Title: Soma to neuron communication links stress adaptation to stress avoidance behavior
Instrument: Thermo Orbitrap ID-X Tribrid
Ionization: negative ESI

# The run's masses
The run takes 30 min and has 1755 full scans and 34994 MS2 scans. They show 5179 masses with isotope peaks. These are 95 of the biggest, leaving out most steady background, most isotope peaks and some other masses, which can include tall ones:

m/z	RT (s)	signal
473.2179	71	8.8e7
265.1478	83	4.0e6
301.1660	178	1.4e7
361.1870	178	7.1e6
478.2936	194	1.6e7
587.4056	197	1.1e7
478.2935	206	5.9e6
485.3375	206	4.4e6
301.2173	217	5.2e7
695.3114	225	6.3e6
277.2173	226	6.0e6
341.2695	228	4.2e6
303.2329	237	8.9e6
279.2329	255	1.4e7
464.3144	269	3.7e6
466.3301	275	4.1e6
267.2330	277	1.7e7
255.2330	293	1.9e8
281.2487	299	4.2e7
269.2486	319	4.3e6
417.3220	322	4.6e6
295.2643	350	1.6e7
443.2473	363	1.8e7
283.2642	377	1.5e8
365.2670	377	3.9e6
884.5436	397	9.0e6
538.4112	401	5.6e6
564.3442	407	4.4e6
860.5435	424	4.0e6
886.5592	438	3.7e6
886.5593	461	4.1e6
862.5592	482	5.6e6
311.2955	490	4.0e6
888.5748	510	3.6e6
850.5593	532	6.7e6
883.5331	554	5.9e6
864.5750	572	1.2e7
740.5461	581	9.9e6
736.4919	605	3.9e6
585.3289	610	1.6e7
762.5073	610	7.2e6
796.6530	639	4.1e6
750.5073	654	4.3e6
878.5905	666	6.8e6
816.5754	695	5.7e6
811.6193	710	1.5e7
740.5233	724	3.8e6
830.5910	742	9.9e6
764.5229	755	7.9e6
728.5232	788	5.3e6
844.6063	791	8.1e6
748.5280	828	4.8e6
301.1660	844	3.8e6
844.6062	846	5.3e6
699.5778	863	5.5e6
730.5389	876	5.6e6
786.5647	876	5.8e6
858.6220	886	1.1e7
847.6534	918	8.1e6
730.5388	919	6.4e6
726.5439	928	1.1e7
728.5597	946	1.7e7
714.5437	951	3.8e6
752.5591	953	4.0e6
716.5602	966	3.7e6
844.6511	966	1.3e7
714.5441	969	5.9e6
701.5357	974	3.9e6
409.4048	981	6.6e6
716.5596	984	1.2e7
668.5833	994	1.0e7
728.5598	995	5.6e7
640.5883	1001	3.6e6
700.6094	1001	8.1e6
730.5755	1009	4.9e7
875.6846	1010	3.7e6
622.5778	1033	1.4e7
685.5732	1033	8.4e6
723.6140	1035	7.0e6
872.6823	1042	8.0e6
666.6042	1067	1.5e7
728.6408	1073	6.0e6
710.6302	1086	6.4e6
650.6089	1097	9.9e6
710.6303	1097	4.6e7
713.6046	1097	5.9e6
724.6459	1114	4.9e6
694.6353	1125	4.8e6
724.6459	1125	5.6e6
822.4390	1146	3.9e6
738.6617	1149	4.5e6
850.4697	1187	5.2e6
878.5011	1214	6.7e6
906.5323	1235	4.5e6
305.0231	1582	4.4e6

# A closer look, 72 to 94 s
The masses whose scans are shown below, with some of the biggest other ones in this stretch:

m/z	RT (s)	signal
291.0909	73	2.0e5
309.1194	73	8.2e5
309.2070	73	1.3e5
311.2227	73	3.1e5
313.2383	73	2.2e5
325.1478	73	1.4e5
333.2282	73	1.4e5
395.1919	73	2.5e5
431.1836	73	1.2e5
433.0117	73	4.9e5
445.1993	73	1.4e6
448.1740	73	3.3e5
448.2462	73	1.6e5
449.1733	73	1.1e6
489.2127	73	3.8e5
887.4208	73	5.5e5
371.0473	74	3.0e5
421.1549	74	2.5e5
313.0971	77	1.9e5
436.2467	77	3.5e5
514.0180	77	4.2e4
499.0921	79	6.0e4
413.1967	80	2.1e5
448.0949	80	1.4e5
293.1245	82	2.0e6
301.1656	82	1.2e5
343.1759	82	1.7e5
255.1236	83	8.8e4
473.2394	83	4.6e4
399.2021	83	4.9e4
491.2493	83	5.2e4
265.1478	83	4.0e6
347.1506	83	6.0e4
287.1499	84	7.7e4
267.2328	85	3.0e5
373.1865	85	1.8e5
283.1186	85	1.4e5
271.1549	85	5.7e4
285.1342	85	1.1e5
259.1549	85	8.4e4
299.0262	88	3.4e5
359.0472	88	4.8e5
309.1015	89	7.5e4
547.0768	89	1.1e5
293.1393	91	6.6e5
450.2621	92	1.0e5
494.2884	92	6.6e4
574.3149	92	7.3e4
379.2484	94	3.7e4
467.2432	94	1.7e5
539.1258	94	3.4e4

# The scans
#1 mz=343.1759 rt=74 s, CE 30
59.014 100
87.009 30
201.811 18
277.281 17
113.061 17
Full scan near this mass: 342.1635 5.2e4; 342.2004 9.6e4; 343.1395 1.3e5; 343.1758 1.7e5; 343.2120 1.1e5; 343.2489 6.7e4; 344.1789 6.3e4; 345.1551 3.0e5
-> Ion formula C17H27O7-; adduct and structure open.
Peak formulas, by exact mass:
  59.014: C2H3O2-
  87.009: C3H3O3-
  113.061: C6H9O2-

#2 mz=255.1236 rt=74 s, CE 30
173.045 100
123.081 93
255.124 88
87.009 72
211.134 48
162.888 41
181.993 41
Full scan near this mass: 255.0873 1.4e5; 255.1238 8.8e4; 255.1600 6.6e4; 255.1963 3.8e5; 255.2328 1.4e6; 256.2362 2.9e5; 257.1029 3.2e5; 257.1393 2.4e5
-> Ion formula C13H19O5-; adduct and structure open.
Peak formulas, by exact mass:
  87.009: C3H3O3-
  123.081: C8H11O-
  173.045: C7H9O5- (C6H10 lost)
  211.134: C12H19O3- (CO2 lost)
  255.124: C13H19O5- (precursor)

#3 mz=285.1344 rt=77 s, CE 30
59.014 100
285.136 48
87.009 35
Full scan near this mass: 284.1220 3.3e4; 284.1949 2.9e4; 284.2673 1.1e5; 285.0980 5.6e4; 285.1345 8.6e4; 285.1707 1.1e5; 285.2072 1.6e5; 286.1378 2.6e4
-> Ion formula C14H21O6-; adduct and structure open.
Peak formulas, by exact mass:
  59.014: C2H3O2-
  87.009: C3H3O3-
  285.136: C14H21O6- (precursor)

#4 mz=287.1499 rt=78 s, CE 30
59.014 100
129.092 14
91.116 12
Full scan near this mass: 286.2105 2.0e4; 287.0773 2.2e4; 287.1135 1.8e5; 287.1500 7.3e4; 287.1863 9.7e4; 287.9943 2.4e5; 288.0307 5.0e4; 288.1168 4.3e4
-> Ion formula C14H23O6-; adduct and structure open.
Peak formulas, by exact mass:
  59.014: C2H3O2-
  129.092: C7H13O2-

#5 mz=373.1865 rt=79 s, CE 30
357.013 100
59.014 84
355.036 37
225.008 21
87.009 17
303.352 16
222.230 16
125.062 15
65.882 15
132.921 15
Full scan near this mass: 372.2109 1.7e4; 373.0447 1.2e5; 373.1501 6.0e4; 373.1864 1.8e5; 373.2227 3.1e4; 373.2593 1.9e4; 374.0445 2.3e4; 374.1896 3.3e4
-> Ion formula C18H29O8-; adduct and structure open. This scan alone may not settle the call. Much of the strong signal is not assigned to this ion. The spectrum may be mixed.

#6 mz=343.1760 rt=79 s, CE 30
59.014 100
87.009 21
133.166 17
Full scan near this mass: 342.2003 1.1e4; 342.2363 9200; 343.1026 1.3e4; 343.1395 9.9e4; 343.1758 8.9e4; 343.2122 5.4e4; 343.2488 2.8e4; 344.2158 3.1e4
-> Ion formula C17H27O7-; adduct and structure open.
Peak formulas, by exact mass:
  59.014: C2H3O2-
  87.009: C3H3O3-

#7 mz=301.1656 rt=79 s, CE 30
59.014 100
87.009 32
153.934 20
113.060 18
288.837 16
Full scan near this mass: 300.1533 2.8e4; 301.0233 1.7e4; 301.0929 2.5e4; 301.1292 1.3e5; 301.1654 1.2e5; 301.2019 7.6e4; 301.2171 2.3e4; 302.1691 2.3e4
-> Ion formula C15H25O6-; adduct and structure open.
Peak formulas, by exact mass:
  59.014: C2H3O2-
  87.009: C3H3O3-
  113.060: C6H9O2-

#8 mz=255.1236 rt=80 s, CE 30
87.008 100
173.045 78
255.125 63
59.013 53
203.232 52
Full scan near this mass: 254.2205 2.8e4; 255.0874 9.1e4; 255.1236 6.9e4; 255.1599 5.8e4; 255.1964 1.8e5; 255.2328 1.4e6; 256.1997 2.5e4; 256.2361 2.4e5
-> Ion formula C13H19O5-; adduct and structure open.
Peak formulas, by exact mass:
  59.013: C2H3O2-
  87.008: C3H3O3-
  173.045: C7H9O5- (C6H10 lost)
  255.125: C13H19O5- (precursor)

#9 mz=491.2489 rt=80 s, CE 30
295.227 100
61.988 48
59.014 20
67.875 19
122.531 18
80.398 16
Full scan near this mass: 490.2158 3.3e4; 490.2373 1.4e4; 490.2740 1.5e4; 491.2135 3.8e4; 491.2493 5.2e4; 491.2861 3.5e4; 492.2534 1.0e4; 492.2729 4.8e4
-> Ion formula probably C23H39O11-. This ion alone may not settle the call. The spectrum may be mixed.
Peak formulas, by exact mass:
  59.014: C2H3O2-
  295.227: C18H31O3-

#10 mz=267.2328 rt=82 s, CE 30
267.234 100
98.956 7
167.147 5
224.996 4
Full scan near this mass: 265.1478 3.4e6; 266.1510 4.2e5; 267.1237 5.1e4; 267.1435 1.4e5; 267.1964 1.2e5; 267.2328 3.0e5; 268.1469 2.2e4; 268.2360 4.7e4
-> Ion formula probably C17H31O2-. The spectrum may be mixed.

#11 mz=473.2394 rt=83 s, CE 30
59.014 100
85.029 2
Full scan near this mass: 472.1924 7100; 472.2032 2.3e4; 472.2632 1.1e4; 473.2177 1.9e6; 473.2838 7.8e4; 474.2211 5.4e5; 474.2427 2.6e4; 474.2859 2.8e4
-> No confident match or formula. The spectrum may be mixed.

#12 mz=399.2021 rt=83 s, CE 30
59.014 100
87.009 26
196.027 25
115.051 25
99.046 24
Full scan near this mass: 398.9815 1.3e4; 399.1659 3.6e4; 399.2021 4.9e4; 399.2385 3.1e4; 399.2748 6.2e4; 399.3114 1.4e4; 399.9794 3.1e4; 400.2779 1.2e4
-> Ion formula probably C20H31O8-. The spectrum may be mixed.
Peak formulas, by exact mass:
  59.014: C2H3O2-
  87.009: C3H3O3-
  99.046: C5H7O2-

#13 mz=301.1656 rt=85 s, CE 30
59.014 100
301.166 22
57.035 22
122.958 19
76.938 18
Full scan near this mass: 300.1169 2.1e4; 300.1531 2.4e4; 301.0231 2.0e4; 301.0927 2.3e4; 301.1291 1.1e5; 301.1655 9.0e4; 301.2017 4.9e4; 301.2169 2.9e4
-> Ion formula C15H25O6-; adduct and structure open.
Peak formulas, by exact mass:
  57.035: C3H5O-
  59.014: C2H3O2-
  301.166: C15H25O6- (precursor)

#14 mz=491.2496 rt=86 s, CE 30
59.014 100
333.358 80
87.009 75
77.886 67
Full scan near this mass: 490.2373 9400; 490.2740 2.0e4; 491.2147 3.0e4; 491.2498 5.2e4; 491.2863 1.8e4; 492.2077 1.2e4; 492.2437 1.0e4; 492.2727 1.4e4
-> Ion formula C23H39O11-; adduct and structure open. This ion alone may not settle the call.
Peak formulas, by exact mass:
  59.014: C2H3O2-
  87.009: C3H3O3-

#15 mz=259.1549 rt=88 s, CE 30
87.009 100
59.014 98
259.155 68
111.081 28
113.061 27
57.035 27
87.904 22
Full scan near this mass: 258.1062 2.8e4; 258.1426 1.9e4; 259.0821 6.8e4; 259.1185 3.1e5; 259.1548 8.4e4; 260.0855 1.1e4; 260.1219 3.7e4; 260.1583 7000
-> Ion formula C13H23O5-; adduct and structure open.
Peak formulas, by exact mass:
  57.035: C3H5O-
  59.014: C2H3O2-
  87.009: C3H3O3-
  111.081: C7H11O-
  113.061: C6H9O2-
  259.155: C13H23O5- (precursor)

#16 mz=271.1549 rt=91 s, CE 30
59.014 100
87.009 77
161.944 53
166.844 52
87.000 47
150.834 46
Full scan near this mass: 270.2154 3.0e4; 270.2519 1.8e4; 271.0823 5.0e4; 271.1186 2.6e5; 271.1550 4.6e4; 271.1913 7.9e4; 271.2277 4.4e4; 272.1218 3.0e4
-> Ion formula probably C14H23O5-. The spectrum may be mixed.

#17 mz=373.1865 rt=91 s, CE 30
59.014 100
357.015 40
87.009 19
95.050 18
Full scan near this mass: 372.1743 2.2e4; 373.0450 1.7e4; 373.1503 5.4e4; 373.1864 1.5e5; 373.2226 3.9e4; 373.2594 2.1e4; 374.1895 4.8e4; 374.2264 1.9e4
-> Ion formula C18H29O8-; adduct and structure open.
Peak formulas, by exact mass:
  59.014: C2H3O2-
  87.009: C3H3O3-
  95.050: C6H7O-

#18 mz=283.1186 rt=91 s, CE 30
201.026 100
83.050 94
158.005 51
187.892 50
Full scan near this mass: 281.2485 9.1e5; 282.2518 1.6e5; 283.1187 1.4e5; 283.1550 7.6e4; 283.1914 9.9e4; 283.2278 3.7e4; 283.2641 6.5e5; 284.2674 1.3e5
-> Ion formula probably C14H19O6-. This scan alone may not settle the call. The spectrum may be mixed.

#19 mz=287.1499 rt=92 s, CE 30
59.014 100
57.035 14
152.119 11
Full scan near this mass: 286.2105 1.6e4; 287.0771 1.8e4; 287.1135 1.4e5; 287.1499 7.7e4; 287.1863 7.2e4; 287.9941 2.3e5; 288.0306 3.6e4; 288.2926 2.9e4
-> Ion formula C14H23O6-; adduct and structure open.
Peak formulas, by exact mass:
  57.035: C3H5O-
  59.014: C2H3O2-

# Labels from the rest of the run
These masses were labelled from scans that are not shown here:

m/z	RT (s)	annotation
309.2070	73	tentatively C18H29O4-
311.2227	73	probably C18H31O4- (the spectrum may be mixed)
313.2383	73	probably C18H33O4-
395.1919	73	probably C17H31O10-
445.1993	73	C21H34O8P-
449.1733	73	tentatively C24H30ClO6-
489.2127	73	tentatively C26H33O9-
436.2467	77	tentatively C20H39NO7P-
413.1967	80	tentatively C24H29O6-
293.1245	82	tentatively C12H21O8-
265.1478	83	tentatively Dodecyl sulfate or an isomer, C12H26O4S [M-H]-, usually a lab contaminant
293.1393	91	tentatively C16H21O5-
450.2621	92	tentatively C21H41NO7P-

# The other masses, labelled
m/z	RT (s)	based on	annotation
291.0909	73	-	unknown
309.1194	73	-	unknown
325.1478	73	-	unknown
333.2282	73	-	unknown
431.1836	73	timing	probably [M+HCOO]- of the molecule that gives 445.1993 (C19H31O6P)
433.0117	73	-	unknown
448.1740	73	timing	probably [M+NO3]- of the molecule that gives 445.1993 (C19H31O6P)
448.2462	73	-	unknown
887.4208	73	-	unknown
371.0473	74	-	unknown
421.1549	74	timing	probably [M+Cl]- of the molecule that gives 445.1993 (C19H31O6P)
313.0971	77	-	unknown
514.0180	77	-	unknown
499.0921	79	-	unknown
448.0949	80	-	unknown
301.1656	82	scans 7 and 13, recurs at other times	C15H25O6- (perhaps background, or a peak's tail)
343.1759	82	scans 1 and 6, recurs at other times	C17H27O7- (perhaps background, or a peak's tail)
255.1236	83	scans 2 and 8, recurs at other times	C13H19O5- (perhaps background, or a peak's tail)
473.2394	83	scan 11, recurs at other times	unknown (perhaps background, or a peak's tail)
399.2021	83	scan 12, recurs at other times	tentatively C20H31O8- (the spectrum may be mixed) (perhaps background, or a peak's tail)
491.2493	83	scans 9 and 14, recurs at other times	tentatively C23H39O11- (the spectrum may be mixed) (perhaps background, or a peak's tail)
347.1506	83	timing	probably [M-H+CH3COONa]- of the molecule that gives 265.1478 (tentatively Dodecyl sulfate or an isomer), usually a lab contaminant
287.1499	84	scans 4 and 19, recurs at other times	C14H23O6- (perhaps background, or a peak's tail)
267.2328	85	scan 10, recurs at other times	tentatively C17H31O2- (the spectrum may be mixed) (perhaps background, or a peak's tail)
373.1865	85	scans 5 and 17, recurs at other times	probably C18H29O8- (the spectrum may be mixed) (perhaps background, or a peak's tail)
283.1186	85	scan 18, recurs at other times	tentatively C14H19O6- (the spectrum may be mixed) (perhaps background, or a peak's tail)
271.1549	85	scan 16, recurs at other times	tentatively C14H23O5- (the spectrum may be mixed) (perhaps background, or a peak's tail)
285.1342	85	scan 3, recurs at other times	C14H21O6- (perhaps background, or a peak's tail)
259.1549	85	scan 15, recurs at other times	C13H23O5- (perhaps background, or a peak's tail)
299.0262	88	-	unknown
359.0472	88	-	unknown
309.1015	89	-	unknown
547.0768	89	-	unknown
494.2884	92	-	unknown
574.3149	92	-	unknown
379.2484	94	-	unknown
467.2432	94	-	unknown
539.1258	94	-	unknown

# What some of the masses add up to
- At 73 s, 4 masses probably come from one molecule, C19H31O6P: 445.1993 [M+CH3COO]-, 431.1836 [M+HCOO]-, 421.1549 [M+Cl]- and 448.1740 [M+NO3]-.
- At 83 s, 2 masses probably come from one molecule, tentatively Dodecyl sulfate or an isomer (C12H26O4S), usually a lab contaminant: 265.1478 [M-H]- and 347.1506 [M-H+CH3COONa]-.